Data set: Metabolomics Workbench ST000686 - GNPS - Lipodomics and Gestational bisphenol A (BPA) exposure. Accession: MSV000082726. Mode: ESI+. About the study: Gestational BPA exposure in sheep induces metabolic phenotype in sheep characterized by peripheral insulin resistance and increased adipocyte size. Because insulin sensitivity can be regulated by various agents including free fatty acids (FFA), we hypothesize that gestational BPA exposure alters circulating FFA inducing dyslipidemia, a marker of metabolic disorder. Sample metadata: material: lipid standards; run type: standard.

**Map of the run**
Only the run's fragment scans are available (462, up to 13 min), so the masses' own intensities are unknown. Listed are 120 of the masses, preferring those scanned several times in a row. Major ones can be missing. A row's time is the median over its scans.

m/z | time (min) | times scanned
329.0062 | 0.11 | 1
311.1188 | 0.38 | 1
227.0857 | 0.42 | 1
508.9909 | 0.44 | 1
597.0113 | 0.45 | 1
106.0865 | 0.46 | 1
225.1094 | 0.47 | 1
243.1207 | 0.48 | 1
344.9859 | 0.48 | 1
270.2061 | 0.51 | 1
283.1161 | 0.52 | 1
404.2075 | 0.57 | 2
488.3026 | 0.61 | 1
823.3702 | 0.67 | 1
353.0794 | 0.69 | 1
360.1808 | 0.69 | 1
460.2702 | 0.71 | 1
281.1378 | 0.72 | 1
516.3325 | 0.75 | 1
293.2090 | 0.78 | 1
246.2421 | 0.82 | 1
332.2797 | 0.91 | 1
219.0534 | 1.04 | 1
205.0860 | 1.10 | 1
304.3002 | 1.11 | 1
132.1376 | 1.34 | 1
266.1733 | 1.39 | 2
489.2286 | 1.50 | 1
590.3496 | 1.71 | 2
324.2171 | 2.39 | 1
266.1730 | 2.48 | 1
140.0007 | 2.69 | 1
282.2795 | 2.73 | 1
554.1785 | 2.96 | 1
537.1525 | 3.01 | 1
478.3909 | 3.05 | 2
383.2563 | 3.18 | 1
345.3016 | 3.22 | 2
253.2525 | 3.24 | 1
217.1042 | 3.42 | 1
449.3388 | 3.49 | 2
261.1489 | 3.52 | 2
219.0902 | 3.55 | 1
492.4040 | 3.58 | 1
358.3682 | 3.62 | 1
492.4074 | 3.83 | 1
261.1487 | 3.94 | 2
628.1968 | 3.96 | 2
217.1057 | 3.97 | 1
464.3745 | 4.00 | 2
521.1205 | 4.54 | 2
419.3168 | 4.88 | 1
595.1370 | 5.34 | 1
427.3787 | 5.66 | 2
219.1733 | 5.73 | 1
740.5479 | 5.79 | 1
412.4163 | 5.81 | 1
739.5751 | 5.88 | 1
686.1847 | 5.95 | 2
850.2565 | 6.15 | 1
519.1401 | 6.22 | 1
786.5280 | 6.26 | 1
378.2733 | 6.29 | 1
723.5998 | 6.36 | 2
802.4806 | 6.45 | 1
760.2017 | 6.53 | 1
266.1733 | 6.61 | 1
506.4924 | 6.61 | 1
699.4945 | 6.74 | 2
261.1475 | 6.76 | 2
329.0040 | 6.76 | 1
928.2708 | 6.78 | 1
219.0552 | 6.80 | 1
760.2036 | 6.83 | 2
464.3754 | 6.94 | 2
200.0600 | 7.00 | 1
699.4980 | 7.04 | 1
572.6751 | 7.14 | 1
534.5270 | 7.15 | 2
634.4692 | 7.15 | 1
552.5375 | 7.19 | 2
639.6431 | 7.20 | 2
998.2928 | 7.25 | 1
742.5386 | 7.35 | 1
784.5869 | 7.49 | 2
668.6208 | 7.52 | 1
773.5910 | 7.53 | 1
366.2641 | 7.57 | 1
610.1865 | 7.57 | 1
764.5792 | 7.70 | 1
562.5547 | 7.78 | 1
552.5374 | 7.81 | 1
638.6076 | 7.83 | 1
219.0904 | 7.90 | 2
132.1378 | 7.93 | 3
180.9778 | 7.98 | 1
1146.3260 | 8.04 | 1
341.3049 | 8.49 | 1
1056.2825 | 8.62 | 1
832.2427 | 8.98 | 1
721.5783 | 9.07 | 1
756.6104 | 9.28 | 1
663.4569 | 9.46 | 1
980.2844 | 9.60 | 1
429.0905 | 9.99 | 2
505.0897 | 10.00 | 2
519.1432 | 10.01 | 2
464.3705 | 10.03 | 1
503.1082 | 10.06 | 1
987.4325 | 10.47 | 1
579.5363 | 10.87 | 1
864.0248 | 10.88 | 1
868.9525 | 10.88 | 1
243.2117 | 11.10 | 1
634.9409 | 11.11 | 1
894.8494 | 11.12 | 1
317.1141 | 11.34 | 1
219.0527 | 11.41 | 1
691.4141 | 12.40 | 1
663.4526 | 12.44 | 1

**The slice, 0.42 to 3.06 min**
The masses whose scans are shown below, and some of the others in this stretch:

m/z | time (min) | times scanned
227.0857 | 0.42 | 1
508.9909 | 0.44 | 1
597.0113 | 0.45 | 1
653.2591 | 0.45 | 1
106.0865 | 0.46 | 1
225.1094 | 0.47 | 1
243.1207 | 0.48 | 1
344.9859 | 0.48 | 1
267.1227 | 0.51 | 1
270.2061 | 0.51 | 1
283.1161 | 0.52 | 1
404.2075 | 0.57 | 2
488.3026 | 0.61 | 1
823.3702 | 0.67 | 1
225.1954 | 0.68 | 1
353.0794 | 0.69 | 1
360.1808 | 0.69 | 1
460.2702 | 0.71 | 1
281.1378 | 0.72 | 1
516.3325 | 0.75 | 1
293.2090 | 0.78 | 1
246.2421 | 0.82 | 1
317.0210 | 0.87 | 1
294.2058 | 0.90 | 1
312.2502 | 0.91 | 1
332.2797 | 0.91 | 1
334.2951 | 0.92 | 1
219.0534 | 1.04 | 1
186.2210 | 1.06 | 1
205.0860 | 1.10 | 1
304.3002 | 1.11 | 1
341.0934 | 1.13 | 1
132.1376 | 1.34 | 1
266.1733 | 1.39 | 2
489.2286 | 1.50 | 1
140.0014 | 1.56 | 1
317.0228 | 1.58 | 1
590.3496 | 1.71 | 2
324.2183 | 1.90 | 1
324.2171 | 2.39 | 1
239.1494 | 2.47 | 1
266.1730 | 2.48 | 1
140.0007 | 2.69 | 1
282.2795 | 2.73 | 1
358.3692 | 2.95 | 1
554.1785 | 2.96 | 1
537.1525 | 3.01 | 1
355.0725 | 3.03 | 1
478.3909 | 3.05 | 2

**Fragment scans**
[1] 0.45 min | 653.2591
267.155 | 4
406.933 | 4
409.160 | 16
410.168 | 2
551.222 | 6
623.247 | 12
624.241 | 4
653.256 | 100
Ion formula probably C33H42NaO12+. (p = 0.65).
Peak formulas, by exact mass: 653.256 precursor | 623.247 C32H40NaO11+ loss of CH2O | 267.155 C13H24NaO4+

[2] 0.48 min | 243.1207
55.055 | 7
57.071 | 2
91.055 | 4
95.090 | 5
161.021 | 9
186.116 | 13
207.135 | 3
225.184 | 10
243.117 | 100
Low-mass fragments fit 57.071 C4H9+, 55.055 C4H7+. Formula: undetermined. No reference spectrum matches.

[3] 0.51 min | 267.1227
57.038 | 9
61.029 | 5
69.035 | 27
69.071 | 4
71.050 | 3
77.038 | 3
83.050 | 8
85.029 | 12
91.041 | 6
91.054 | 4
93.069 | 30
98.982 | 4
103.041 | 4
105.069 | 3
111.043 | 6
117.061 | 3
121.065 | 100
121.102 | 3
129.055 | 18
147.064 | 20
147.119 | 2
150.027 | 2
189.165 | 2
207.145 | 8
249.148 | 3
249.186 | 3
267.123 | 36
The ion is C14H19O5+. (p = 1.00).
Possible structures for C14H20O6 [M+H-H2O]+ (probability): Cc1ccc(C2OC(CO)C(O)C(C(O)CO)O2)cc1, p=6% | Cc1ccc(C2OCC(O)C(C(O)C(O)CO)O2)cc1, p=6% | something else, p=88%
Peak formulas, by exact mass: 267.123 precursor | 147.064 C6H11O4+ loss of C8H8O | 129.055 C6H9O3+ loss of C8H10O2 | 121.065 C8H9O+ loss of C6H10O4 | 111.043 C6H7O2+ loss of C8H12O3 | 93.069 C7H9+ loss of C7H10O5 | 91.054 C7H7+ loss of C7H12O5 | 85.029 C4H5O2+ loss of C10H14O3 | 83.050 C5H7O+ loss of C9H12O4 | 61.029 C2H5O2+

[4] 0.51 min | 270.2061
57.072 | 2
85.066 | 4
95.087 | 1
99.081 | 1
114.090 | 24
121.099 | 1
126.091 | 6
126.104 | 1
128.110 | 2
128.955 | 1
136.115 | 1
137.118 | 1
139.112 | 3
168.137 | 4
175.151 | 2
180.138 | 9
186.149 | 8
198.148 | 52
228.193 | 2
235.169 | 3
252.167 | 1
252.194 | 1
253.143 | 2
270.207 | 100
Ion formula probably C15H28NO3+. (p = 0.79).
Peak formulas, by exact mass: 270.207 precursor | 235.169 C15H23O2+ loss of H2O + NH3 | 198.148 C11H20NO2+ loss of C4H8O | 186.149 C10H20NO2+ loss of C5H8O | 180.138 C11H18NO+ loss of C4H10O2 | 168.137 C10H18NO+ loss of C5H10O2 | 139.112 C9H15O+ loss of C6H13NO2 | 126.091 C7H12NO+ loss of C8H16O2 | 114.090 C6H12NO+ loss of C9H16O2 | 85.066 C5H9O+ loss of C10H19NO2

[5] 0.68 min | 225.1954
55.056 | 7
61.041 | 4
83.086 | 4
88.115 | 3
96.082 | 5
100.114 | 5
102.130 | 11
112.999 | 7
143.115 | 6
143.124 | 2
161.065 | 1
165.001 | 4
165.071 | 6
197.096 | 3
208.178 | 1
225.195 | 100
Ion formula probably C13H25N2O+. The call may need more than this one scan.

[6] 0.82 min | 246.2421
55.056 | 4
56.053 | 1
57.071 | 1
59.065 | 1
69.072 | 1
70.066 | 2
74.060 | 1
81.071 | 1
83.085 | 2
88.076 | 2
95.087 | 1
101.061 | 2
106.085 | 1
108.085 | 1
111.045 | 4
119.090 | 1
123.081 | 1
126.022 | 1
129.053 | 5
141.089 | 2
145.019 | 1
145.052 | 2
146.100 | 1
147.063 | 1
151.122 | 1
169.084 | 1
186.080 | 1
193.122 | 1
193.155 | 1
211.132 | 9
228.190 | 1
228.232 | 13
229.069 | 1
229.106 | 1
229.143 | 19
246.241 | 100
Low-mass fragments fit 106.085 C4H12NO2+, 88.076 C4H10NO+. Formula: undetermined. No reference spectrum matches.

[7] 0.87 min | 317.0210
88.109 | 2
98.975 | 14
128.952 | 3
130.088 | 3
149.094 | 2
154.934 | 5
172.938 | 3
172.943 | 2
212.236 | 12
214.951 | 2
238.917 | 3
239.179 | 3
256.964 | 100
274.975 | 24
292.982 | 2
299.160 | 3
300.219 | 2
Likely inorganic or metal-containing ion. (p = 0.80)

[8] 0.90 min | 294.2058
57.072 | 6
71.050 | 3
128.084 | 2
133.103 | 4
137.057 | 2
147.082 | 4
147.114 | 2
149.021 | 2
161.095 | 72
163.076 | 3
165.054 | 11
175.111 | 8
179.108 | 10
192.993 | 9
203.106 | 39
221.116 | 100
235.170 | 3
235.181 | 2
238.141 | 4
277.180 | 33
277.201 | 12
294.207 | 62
The ion is C17H28NO3+. (p = 1.00).
Peak formulas, by exact mass: 294.207 precursor | 277.201 C17H27NO2+• | 277.180 C17H25O3+ loss of NH3 | 221.116 C13H17O3+ loss of C4H11N | 175.111 C12H15O+ loss of C5H13NO2 | 165.054 C9H9O3+ loss of C8H19N | 161.095 C11H13O+ loss of C6H15NO2

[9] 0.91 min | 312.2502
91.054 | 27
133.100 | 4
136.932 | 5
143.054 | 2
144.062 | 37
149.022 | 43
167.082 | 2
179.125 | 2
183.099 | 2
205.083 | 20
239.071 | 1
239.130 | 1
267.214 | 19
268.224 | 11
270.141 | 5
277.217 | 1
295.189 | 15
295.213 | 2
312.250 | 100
Ion formula probably C16H35NNaO3+.

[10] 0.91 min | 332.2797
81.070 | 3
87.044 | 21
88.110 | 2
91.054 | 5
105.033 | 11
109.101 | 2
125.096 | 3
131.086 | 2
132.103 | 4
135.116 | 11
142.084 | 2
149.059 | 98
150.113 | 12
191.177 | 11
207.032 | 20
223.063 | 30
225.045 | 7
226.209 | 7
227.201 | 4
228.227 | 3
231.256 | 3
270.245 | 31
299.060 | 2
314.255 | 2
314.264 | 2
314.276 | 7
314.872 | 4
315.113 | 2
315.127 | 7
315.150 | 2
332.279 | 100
Ion formula probably C18H38NO4+. The call may need more than this one scan.

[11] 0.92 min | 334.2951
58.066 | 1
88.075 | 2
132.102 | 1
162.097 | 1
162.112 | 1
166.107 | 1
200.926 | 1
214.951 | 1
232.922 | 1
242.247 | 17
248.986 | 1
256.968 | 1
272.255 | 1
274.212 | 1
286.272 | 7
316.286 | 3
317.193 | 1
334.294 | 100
Likely formula C18H39NO4 ([M+H]+, ion C18H40NO4+). (p = 0.90).
Possible structures for C18H39NO4 [M+H]+ (probability): CCCCCCCCCCCC[N+]([O-])(CCO)CCOCCO (in silico), p=12% | 3-[2,3-dihydroxypropyl(dodecyl)amino]propane-1,2-diol, CCCCCCCCCCCCN(CC(O)CO)CC(O)CO, p=11% | something else, p=77%
Peak formulas, by exact mass: 334.294 precursor | 316.286 C18H38NO3+ loss of H2O | 286.272 C17H36NO2+ loss of CH4O2 | 242.247 C15H32NO+ loss of C3H8O3 | 166.107 C6H16NO4+ loss of C12H24 | 162.112 C7H16NO3+ loss of C11H24O | 132.102 C6H14NO2+ | 88.075 C4H10NO+

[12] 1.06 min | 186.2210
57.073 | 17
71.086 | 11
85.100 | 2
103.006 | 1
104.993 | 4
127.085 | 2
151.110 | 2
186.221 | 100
Low-mass fragments fit 85.100 C6H13+, 71.086 C5H11+. Formula: undetermined. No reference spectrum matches.

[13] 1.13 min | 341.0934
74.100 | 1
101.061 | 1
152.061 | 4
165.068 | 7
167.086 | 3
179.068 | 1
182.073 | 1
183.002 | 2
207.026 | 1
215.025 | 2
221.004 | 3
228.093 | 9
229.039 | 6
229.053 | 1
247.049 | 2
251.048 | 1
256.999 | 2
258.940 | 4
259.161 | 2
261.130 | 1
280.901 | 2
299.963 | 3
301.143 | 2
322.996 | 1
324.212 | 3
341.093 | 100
Likely formula C19H17O4P ([M+H]+, ion C19H18O4P+). (p = 0.80).
Peak formulas, by exact mass: 341.093 precursor | 247.049 C13H12O3P+ loss of C6H6O | 228.093 C18H12+• | 167.086 C13H11+ loss of C6H7O4P | 165.068 C13H9+ loss of C6H9O4P | 152.061 C12H8+•

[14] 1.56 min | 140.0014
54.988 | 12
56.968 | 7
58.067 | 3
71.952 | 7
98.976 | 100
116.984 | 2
Likely inorganic or metal-containing ion. (p = 0.80)

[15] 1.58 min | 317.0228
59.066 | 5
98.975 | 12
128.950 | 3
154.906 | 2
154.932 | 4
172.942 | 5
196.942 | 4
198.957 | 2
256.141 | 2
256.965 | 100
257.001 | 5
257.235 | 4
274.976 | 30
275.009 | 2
Likely inorganic or metal-containing ion. (p = 0.80)

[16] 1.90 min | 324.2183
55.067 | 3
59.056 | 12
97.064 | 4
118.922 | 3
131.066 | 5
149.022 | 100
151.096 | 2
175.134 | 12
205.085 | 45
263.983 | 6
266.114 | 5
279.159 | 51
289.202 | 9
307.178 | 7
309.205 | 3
Neutral losses: C2H7N to 279.159. Formula candidates: C18H30NO4+, score 0.56. Assuming C18H30NO4+: fragments: 279.159 C16H23O4+, 175.134 C9H19O3+, 149.022 C8H5O3+. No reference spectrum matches.

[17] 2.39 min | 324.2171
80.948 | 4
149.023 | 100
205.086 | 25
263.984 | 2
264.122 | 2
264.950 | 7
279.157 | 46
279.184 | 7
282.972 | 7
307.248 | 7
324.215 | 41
Likely formula C18H26O4 ([M+NH4]+, ion C18H30NO4+). A better scan would help confirm this. (p = 0.90).
Peak formulas, by exact mass: 324.215 precursor | 279.157 C16H23O4+ loss of C2H7N | 149.023 C8H5O3+

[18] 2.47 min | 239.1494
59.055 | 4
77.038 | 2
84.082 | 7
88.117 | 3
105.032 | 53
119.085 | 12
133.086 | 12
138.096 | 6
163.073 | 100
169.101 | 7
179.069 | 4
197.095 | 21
Ion formula probably C10H23O6+. A better scan would help confirm this.

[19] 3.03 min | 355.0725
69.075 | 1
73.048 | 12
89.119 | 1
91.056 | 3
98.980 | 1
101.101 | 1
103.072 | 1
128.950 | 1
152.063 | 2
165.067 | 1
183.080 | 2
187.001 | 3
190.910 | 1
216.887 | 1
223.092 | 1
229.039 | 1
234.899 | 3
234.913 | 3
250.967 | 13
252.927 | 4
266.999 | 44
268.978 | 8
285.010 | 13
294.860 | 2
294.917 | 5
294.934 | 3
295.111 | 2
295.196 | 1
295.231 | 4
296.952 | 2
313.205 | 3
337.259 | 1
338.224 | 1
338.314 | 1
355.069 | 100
Likely siloxane background ion. A better scan would help confirm this. (p = 0.90)

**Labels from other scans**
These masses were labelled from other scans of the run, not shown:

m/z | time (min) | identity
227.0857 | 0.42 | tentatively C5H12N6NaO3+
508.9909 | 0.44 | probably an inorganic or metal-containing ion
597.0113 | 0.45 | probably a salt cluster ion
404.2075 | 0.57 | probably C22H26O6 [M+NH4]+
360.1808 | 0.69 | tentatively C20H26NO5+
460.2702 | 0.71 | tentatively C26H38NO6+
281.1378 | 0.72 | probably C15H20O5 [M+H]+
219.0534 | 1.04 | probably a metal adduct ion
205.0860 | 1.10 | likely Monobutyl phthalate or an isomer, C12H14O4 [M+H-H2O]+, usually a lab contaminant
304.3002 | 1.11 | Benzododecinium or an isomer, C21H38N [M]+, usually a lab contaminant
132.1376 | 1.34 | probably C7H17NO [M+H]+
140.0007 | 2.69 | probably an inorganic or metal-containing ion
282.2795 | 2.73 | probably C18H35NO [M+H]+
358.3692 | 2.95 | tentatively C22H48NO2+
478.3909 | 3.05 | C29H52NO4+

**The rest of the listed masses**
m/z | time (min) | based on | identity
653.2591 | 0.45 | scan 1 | tentatively C33H42NaO12+
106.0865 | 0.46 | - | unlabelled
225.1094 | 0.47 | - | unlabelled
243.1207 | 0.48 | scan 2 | unlabelled
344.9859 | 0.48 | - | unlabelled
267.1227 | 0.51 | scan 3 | C14H19O5+
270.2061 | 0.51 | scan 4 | tentatively C15H28NO3+
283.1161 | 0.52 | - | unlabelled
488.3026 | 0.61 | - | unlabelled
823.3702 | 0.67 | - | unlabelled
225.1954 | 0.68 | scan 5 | tentatively C13H25N2O+
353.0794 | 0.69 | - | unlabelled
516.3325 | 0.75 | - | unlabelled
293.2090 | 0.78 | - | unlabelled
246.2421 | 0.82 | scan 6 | unlabelled
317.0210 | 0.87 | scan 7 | probably an inorganic or metal-containing ion
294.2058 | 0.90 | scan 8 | C17H28NO3+
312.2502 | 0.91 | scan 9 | tentatively C16H35NNaO3+
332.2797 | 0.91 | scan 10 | tentatively C18H38NO4+
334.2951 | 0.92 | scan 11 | probably C18H39NO4 [M+H]+
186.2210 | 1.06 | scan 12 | unlabelled
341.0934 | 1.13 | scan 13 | probably C19H17O4P [M+H]+
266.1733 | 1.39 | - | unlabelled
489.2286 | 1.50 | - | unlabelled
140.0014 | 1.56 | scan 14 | probably an inorganic or metal-containing ion
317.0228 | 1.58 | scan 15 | probably an inorganic or metal-containing ion
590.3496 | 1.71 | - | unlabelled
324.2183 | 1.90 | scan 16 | unlabelled
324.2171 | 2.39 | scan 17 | probably C18H26O4 [M+NH4]+
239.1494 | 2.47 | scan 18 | tentatively C10H23O6+
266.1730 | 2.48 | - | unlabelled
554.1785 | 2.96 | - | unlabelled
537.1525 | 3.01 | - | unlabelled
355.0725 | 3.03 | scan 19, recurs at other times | probably a siloxane background ion (perhaps background, or a peak's tail)